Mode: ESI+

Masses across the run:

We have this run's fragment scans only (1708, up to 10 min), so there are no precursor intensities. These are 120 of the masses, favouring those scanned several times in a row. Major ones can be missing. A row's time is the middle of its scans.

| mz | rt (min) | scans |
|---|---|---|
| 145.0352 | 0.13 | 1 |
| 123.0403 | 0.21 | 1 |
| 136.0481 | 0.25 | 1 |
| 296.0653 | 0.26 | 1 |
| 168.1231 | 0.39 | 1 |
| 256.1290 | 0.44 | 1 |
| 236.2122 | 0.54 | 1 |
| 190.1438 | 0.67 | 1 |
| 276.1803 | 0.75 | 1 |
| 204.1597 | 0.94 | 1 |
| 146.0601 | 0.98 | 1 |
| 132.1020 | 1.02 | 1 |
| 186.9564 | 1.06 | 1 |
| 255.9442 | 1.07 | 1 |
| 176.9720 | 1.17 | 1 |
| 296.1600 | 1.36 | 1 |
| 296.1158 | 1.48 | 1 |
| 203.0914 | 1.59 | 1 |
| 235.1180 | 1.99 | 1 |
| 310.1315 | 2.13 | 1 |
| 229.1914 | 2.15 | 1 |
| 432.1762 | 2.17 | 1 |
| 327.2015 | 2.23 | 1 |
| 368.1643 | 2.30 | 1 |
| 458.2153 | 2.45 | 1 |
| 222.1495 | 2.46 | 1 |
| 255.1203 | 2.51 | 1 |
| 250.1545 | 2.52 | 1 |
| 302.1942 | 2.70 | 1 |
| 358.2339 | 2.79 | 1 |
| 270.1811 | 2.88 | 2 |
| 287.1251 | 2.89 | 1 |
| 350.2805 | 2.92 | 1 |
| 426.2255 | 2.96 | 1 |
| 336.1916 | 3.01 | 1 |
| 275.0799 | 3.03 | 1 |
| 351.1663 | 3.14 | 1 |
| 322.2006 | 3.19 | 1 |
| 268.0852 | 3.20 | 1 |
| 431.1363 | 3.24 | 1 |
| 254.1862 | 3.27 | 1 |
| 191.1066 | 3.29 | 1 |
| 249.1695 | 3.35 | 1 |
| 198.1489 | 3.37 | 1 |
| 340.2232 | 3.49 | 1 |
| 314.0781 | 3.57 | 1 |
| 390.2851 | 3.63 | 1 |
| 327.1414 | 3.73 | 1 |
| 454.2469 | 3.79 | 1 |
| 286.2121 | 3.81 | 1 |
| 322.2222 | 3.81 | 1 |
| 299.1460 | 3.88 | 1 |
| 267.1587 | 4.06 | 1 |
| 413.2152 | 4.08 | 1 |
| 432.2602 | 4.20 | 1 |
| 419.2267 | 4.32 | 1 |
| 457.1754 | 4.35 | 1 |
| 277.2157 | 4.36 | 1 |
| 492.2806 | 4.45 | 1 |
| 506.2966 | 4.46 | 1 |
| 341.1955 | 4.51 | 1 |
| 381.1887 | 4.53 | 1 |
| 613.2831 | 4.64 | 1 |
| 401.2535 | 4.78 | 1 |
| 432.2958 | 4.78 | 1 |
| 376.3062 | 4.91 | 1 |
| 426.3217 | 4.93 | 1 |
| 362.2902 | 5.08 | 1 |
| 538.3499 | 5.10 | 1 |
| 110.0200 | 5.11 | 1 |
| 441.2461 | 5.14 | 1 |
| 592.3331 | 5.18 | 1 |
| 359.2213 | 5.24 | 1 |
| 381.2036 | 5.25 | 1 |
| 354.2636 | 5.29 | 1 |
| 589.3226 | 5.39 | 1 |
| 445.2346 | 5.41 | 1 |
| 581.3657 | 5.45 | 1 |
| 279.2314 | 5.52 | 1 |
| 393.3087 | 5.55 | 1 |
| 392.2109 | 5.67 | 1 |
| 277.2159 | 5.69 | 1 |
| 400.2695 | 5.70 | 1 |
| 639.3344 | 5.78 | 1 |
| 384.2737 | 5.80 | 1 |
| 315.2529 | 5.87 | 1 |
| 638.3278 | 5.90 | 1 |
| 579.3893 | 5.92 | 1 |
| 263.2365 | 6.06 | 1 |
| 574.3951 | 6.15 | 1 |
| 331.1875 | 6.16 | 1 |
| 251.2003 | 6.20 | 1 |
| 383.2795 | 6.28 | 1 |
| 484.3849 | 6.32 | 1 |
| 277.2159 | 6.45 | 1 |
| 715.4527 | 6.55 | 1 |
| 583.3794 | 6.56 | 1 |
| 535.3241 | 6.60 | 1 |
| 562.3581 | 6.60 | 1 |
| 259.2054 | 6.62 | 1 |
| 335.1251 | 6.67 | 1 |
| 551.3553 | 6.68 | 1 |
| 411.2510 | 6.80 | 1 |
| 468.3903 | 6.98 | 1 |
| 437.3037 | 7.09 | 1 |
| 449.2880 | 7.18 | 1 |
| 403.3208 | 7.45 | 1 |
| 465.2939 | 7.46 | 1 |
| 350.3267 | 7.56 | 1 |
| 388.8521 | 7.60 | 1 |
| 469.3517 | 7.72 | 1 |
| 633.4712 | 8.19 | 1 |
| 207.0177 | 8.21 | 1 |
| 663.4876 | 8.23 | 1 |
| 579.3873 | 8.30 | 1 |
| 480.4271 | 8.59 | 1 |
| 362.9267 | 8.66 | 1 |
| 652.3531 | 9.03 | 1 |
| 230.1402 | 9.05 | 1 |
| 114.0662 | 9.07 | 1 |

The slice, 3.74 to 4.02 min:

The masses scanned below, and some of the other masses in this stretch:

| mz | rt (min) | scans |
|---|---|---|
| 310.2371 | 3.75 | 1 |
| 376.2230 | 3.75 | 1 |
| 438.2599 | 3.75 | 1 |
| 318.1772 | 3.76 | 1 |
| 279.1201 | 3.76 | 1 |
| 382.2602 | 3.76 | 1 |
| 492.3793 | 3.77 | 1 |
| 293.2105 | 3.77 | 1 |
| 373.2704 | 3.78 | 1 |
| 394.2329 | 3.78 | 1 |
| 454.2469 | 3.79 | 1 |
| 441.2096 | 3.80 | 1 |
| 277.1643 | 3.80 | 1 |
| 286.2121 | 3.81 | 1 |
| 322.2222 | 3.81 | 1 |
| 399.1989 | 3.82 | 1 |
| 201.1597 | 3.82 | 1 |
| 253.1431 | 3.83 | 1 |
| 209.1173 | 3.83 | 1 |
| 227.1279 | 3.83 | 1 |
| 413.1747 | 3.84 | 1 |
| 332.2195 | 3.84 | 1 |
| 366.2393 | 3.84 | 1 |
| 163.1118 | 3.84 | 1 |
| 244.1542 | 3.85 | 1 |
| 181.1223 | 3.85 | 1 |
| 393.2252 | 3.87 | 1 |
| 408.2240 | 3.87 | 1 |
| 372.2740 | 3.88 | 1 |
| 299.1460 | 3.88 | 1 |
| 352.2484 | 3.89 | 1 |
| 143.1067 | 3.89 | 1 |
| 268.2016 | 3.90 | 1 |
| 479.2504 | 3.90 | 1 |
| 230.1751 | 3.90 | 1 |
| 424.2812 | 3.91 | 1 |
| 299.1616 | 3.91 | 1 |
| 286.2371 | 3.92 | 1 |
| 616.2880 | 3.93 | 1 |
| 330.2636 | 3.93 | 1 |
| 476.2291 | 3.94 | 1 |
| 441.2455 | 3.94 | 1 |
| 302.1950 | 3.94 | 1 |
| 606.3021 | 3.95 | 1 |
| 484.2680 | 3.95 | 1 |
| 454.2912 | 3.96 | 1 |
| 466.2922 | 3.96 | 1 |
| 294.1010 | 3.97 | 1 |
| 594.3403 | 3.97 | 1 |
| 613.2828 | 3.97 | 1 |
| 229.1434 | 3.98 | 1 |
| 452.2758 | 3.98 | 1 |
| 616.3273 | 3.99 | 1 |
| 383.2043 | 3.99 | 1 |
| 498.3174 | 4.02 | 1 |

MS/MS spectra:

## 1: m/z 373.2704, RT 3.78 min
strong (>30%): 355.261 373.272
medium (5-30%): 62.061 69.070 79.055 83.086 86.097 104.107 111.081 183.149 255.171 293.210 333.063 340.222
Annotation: Tentative composition C19H37N2O5+. May be an in-source fragment.
Fragment ions:
373.272 C19H37N2O5+ precursor
355.261 C19H35N2O4+
293.210 C18H29O3+
255.171 C13H23N2O3+
183.149 C10H19N2O+
111.081 C7H11O+
104.107 C5H14NO+
86.097 C5H12N+
83.086 C6H11+
79.055 C6H7+
69.070 C5H9+
62.061 C2H8NO+

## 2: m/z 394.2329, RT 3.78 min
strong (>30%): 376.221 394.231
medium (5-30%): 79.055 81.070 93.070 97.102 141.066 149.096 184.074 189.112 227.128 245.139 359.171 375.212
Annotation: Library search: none. Formula: undetermined. Fragments with one fitting formula: 141.066 C6H9N2O2+, 97.102 C7H13+, 93.070 C7H9+, 81.070 C6H9+, 79.055 C6H7+.

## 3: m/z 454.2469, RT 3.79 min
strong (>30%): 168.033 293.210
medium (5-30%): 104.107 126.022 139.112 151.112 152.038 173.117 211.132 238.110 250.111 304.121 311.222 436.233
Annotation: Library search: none. Formula: undetermined. Fragments with one fitting formula: 173.117 C9H17O3+, 151.112 C10H15O+, 139.112 C9H15O+, 104.107 C5H14NO+.

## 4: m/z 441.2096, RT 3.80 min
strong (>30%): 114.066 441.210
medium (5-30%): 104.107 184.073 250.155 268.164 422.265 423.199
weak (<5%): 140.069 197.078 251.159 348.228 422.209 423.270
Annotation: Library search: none. Candidate ion formulas, none certain: C18H29N6O7+ 0.25. Losses from the precursor: H2O to 423.199. Fragments with one fitting formula: 114.066 C4H8N3O+, 104.107 C5H14NO+.

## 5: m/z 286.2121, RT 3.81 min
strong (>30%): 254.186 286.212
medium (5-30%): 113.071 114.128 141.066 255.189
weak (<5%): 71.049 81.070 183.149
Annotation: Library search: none. Candidate ion formulas, none certain: C14H28N3O3+ 0.78. The first would be C14H27N3O3 as [M+H]+. If C14H28N3O3+: fragments: 254.186 C13H24N3O2+, 141.066 C6H9N2O2+, 114.128 C7H16N+, 113.071 C5H9N2O+. Losses from the precursor: CH4O to 254.186.

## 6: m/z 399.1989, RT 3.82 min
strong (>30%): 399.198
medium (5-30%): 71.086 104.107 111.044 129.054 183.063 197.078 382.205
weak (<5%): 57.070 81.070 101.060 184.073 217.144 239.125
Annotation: Tentative composition C18H32NaO8+.
Fragment ions:
399.198 C18H32NaO8+ precursor
239.125 C11H20NaO4+
217.144 C11H21O4+
197.078 C8H14NaO4+
183.063 C7H12NaO4+
129.054 C6H9O3+
111.044 C6H7O2+
101.060 C5H9O2+
81.070 C6H9+
71.086 C5H11+
57.070 C4H9+

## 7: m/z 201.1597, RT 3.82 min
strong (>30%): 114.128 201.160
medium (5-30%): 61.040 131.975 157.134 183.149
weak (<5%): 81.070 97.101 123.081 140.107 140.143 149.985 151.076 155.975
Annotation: C10H21N2O2+; most likely C10H20N2O2 as [M+H]+. No structure assigned.
Fragment ions:
201.160 C10H21N2O2+ precursor
183.149 C10H19N2O+
157.134 C8H17N2O+
140.107 C8H14NO+
123.081 C8H11O+
114.128 C7H16N+
81.070 C6H9+

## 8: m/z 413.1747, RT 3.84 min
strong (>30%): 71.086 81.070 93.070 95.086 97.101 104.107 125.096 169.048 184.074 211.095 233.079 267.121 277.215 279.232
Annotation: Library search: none. Formula: undetermined. Fragments with one fitting formula: 125.096 C8H13O+, 104.107 C5H14NO+, 97.101 C7H13+, 95.086 C7H11+, 93.070 C7H9+, 81.070 C6H9+, 71.086 C5H11+.

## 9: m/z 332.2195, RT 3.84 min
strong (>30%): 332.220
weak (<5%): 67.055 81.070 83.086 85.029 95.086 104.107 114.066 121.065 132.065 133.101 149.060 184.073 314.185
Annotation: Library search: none. Formula: undetermined. Fragments with one fitting formula: 133.101 C10H13+, 132.065 C5H10NO3+, 104.107 C5H14NO+, 95.086 C7H11+, 85.029 C4H5O2+, 83.086 C6H11+, 81.070 C6H9+, 67.055 C5H7+.

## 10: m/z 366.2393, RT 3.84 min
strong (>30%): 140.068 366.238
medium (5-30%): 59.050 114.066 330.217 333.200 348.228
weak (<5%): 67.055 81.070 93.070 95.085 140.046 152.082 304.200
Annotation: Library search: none. Formula: undetermined. Losses from the precursor: H2O to 348.228. Fragments with one fitting formula: 152.082 C7H10N3O+, 114.066 C4H8N3O+, 95.085 C7H11+, 93.070 C7H9+, 81.070 C6H9+, 67.055 C5H7+, 59.050 C3H7O+.

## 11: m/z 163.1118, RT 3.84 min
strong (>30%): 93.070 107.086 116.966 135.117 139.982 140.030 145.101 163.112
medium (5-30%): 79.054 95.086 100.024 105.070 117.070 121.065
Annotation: The ion is C11H15O+.
Fragment ions:
163.112 C11H15O+ precursor
145.101 C11H13+
135.117 C10H15+
121.065 C8H9O+
117.070 C9H9+
107.086 C8H11+
105.070 C8H9+
95.086 C7H11+
93.070 C7H9+
79.054 C6H7+

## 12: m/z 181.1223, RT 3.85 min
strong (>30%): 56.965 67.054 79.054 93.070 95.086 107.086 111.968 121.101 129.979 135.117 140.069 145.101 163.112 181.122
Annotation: The ion is C11H17O2+.
Fragment ions:
181.122 C11H17O2+ precursor
163.112 C11H15O+
145.101 C11H13+
135.117 C10H15+
121.101 C9H13+
107.086 C8H11+
95.086 C7H11+
93.070 C7H9+
79.054 C6H7+
67.054 C5H7+

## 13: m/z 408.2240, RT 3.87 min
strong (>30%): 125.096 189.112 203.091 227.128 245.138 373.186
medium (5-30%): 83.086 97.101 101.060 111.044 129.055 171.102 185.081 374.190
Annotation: Tentative composition C18H34NO9+.
Fragment ions:
373.186 C18H29O8+
245.138 C12H21O5+
227.128 C12H19O4+
203.091 C9H15O5+
189.112 C9H17O4+
185.081 C9H13O4+
171.102 C9H15O3+
129.055 C6H9O3+
125.096 C8H13O+
111.044 C6H7O2+
101.060 C5H9O2+
97.101 C7H13+
83.086 C6H11+

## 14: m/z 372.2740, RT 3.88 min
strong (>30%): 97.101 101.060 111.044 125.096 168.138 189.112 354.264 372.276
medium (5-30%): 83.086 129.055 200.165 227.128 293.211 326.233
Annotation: C20H38NO5+; most likely C20H37NO5 as [M+H]+. No structure assigned.
Fragment ions:
372.276 C20H38NO5+ precursor
354.264 C20H36NO4+
326.233 C18H32NO4+
293.211 C18H29O3+
227.128 C12H19O4+
200.165 C11H22NO2+
189.112 C9H17O4+
168.138 C10H18NO+
129.055 C6H9O3+
125.096 C8H13O+
111.044 C6H7O2+
101.060 C5H9O2+
97.101 C7H13+
83.086 C6H11+

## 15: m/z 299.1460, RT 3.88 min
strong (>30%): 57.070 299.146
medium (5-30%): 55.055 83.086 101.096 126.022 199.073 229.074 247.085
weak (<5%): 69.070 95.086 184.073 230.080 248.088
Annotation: C13H24NaO6+; most likely C13H24O6 as [M+Na]+. No structure assigned. Another ion of the same compound would help confirm this.
Fragment ions:
299.146 C13H24NaO6+ precursor
101.096 C6H13O+
95.086 C7H11+
83.086 C6H11+
69.070 C5H9+
57.070 C4H9+
55.055 C4H7+

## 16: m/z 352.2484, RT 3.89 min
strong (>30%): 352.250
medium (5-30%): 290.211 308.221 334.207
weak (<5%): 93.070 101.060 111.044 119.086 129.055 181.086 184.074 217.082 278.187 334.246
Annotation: Tentative composition C20H34NO4+.
Fragment ions:
352.250 C20H34NO4+ precursor
308.221 C18H30NO3+
290.211 C18H28NO2+
278.187 C17H26O3+•
181.086 C10H13O3+
129.055 C6H9O3+
119.086 C9H11+
111.044 C6H7O2+
101.060 C5H9O2+
93.070 C7H9+

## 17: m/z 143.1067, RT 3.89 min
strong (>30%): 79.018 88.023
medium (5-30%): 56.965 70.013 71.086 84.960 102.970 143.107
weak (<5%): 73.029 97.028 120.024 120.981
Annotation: Tentative composition C8H15O2+. May be an in-source fragment. Some main peaks are unassigned, so the spectrum may be mixed.

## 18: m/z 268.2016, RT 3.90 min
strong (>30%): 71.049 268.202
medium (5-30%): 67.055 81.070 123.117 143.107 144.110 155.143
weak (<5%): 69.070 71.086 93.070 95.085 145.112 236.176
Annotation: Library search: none. Formula: undetermined. Fragments with one fitting formula: 143.107 C8H15O2+, 123.117 C9H15+, 95.085 C7H11+, 81.070 C6H9+, 71.049 C4H7O+, 69.070 C5H9+, 67.055 C5H7+.

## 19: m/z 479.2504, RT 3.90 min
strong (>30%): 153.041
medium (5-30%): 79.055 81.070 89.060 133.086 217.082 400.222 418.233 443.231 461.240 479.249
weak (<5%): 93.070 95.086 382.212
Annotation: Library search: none. Candidate ion formulas, none certain: C23H35N4O7+ 0.42. Losses from the precursor: H2O to 461.240. Fragments with one fitting formula: 133.086 C6H13O3+, 89.060 C4H9O2+, 81.070 C6H9+, 79.055 C6H7+.

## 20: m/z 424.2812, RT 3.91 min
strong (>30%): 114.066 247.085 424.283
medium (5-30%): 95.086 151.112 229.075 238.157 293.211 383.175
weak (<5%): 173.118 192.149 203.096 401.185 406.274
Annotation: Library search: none. Formula: undetermined. Fragments with one fitting formula: 151.112 C10H15O+, 114.066 C4H8N3O+, 95.086 C7H11+.

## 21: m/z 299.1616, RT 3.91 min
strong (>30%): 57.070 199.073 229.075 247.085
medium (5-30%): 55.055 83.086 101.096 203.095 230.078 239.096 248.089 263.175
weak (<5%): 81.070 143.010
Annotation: Tentative composition C12H28O6P+.

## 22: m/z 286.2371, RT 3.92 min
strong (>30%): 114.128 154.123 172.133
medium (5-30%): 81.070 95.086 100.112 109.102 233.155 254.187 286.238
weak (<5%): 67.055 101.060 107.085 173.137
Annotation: C16H32NO3+; most likely C16H31NO3 as [M+H]+. No structure assigned.
Fragment ions:
286.238 C16H32NO3+ precursor
172.133 C9H18NO2+
154.123 C9H16NO+
114.128 C7H16N+
109.102 C8H13+
101.060 C5H9O2+
100.112 C6H14N+
95.086 C7H11+
81.070 C6H9+

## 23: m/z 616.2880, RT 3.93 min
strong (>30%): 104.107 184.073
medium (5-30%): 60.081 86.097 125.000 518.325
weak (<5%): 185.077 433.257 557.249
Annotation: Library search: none. Formula: undetermined. Fragments with one fitting formula: 104.107 C5H14NO+, 86.097 C5H12N+, 60.081 C3H10N+.

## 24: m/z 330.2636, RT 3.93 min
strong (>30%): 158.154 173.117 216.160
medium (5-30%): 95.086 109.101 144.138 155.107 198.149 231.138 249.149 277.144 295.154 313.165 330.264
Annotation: The ion is C18H36NO4+.
Fragment ions:
330.264 C18H36NO4+ precursor
216.160 C11H22NO3+
198.149 C11H20NO2+
173.117 C9H17O3+
158.154 C9H20NO+
155.107 C9H15O2+
144.138 C8H18NO+
109.101 C8H13+
95.086 C7H11+

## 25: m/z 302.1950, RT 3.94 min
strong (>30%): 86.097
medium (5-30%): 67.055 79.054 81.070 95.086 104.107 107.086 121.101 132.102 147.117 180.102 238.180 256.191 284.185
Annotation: Formula C15H27NO5 ([M+H]+), rings plus double bonds: 3. No structure assigned.
Fragment ions:
284.185 C15H26NO4+
256.191 C14H26NO3+
238.180 C14H24NO2+
147.117 C11H15+
132.102 C6H14NO2+
121.101 C9H13+
107.086 C8H11+
104.107 C5H14NO+
95.086 C7H11+
86.097 C5H12N+
81.070 C6H9+
79.054 C6H7+
67.055 C5H7+

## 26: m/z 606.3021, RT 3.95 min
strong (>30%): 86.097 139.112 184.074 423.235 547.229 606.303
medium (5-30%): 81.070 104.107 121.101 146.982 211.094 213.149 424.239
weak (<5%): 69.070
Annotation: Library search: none. Formula: undetermined. Losses from the precursor: C3H9N to 547.229. Fragments with one fitting formula: 121.101 C9H13+, 104.107 C5H14NO+, 86.097 C5H12N+, 81.070 C6H9+.

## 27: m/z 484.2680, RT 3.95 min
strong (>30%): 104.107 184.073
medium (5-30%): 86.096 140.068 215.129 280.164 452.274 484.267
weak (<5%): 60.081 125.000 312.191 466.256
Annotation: C21H43NO9P+; most likely C21H42NO9P as [M+H]+. No structure assigned. Class: Glycerophospholipids.
Fragment ions:
484.267 C21H43NO9P+ precursor
215.129 C11H19O4+
184.073 C5H15NO4P+
125.000 C2H6O4P+
104.107 C5H14NO+
86.096 C5H12N+
60.081 C3H10N+

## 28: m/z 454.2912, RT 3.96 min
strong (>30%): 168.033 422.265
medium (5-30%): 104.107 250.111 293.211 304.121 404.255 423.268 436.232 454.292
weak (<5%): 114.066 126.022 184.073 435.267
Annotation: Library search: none. Formula: undetermined. Losses from the precursor: CH4O to 422.265. Fragments with one fitting formula: 104.107 C5H14NO+.

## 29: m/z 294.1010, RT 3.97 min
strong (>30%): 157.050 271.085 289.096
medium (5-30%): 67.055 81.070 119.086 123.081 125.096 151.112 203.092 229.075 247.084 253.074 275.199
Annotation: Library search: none. Formula: undetermined. Fragments with one fitting formula: 123.081 C8H11O+, 119.086 C9H11+, 81.070 C6H9+, 67.055 C5H7+.

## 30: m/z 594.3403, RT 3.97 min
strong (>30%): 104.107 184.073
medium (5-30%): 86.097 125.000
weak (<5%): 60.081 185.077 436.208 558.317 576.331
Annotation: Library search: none. Candidate ion formulas, none certain: C28H53NO10P+ 0.74; C33H49NNaO7+ 0.17. The first would be C28H52NO10P as [M+H]+. If C28H53NO10P+: fragment formulas: 436.208 C19H35NO8P+, 184.073 C5H15NO4P+, 125.000 C2H6O4P+, 104.107 C5H14NO+, 86.097 C5H12N+, 60.081 C3H10N+.

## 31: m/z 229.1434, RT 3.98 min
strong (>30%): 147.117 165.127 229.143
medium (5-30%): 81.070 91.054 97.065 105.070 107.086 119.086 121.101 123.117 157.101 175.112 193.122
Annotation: FA 12:2;O2, C12H20O4, [M+H]+ (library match).
Fragment ions:
229.143 C12H21O4+ precursor
193.122 C12H17O2+
175.112 C12H15O+
165.127 C11H17O+
157.101 C12H13+
147.117 C11H15+
123.117 C9H15+
121.101 C9H13+
119.086 C9H11+
107.086 C8H11+
105.070 C8H9+
97.065 C6H9O+
91.054 C7H7+
81.070 C6H9+

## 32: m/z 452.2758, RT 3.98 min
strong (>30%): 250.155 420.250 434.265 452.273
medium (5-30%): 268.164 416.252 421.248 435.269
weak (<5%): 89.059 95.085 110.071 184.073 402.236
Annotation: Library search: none. Candidate ion formulas, none certain: C23H38N3O6+ 0.71. The first would be C23H37N3O6 as [M+H]+. If C23H38N3O6+: peaks explained: 434.265 C23H36N3O5+, 420.250 C22H34N3O5+, 250.155 C13H20N3O2+. Losses from the precursor: H2O to 434.265, CH4O to 420.250.

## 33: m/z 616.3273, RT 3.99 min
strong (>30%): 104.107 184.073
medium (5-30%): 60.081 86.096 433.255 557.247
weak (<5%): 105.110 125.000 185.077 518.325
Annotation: Tentatively the lipid LPC 22:6;O3 (C30H50NO10P, [M+H]+).
Fragment ions:
518.325 C26H49NO7P+
433.255 C18H42O9P+
184.073 C5H15NO4P+
104.107 C5H14NO+
86.096 C5H12N+
60.081 C3H10N+

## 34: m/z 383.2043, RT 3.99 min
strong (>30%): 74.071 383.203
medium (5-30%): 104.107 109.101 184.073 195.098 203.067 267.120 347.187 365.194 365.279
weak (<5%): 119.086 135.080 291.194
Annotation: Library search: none. Formula: undetermined. Losses from the precursor: H2O to 365.194. Fragments with one fitting formula: 119.086 C9H11+, 109.101 C8H13+, 104.107 C5H14NO+, 74.071 C2H8N3+.

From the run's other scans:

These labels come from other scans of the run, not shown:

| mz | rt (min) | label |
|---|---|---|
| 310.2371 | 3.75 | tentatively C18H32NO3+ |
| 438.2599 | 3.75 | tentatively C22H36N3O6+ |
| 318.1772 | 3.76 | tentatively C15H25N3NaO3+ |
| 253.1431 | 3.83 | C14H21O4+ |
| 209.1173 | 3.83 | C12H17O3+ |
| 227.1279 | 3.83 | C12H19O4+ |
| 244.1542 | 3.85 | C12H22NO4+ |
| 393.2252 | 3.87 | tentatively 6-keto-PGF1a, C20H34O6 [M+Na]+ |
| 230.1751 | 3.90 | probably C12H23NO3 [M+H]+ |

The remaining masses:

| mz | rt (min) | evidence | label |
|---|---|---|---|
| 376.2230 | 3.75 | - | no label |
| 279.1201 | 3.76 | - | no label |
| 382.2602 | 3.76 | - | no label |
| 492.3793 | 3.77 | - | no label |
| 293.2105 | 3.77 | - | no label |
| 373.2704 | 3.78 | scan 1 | tentatively C19H37N2O5+ |
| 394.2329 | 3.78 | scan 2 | no label |
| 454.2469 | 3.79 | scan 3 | no label |
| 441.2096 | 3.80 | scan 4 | no label |
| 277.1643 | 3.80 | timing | probably [M+H]+ of the molecule that gives 299.1460 (C13H24O6) |
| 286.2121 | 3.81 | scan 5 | no label |
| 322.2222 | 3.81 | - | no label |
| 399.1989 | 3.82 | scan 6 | tentatively C18H32NaO8+ |
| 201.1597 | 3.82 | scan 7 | probably C10H20N2O2 [M+H]+ |
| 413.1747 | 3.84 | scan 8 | no label |
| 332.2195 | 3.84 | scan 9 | no label |
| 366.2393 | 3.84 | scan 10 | no label |
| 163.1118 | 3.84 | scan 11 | C11H15O+ |
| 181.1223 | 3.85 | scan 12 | C11H17O2+ |
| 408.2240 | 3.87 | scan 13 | tentatively C18H34NO9+ |
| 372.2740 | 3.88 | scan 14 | probably C20H37NO5 [M+H]+ |
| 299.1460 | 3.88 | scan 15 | probably C13H24O6 [M+Na]+ |
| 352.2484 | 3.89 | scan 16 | tentatively C20H34NO4+ |
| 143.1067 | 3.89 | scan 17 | tentatively C8H15O2+ (the spectrum may be mixed) |
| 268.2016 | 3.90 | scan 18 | no label |
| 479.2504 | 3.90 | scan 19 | no label |
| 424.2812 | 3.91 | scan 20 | no label |
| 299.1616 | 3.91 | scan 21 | tentatively C12H28O6P+ |
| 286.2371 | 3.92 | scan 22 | probably C16H31NO3 [M+H]+ |
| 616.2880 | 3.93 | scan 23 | no label |
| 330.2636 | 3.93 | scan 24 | C18H36NO4+ |
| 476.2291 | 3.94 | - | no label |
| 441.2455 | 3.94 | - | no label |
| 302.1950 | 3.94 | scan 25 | probably C15H27NO5 [M+H]+ |
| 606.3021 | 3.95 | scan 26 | no label |
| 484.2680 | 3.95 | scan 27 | probably C21H42NO9P [M+H]+ |
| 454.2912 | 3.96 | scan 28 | no label |
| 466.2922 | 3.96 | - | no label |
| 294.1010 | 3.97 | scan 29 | no label |
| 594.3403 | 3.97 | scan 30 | no label |
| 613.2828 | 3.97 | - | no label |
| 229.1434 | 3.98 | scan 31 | putatively FA 12:2;O2, C12H20O4 [M+H]+ |
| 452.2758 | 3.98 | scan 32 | no label |
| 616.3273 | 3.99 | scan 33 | tentatively LPC 22:6;O3, C30H50NO10P [M+H]+ |
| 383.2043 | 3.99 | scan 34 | no label |
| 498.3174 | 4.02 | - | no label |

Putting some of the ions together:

- At 3.88 min, 2 masses probably come from one molecule, C13H24O6: 299.1460 [M+Na]+ and 277.1643 [M+H]+.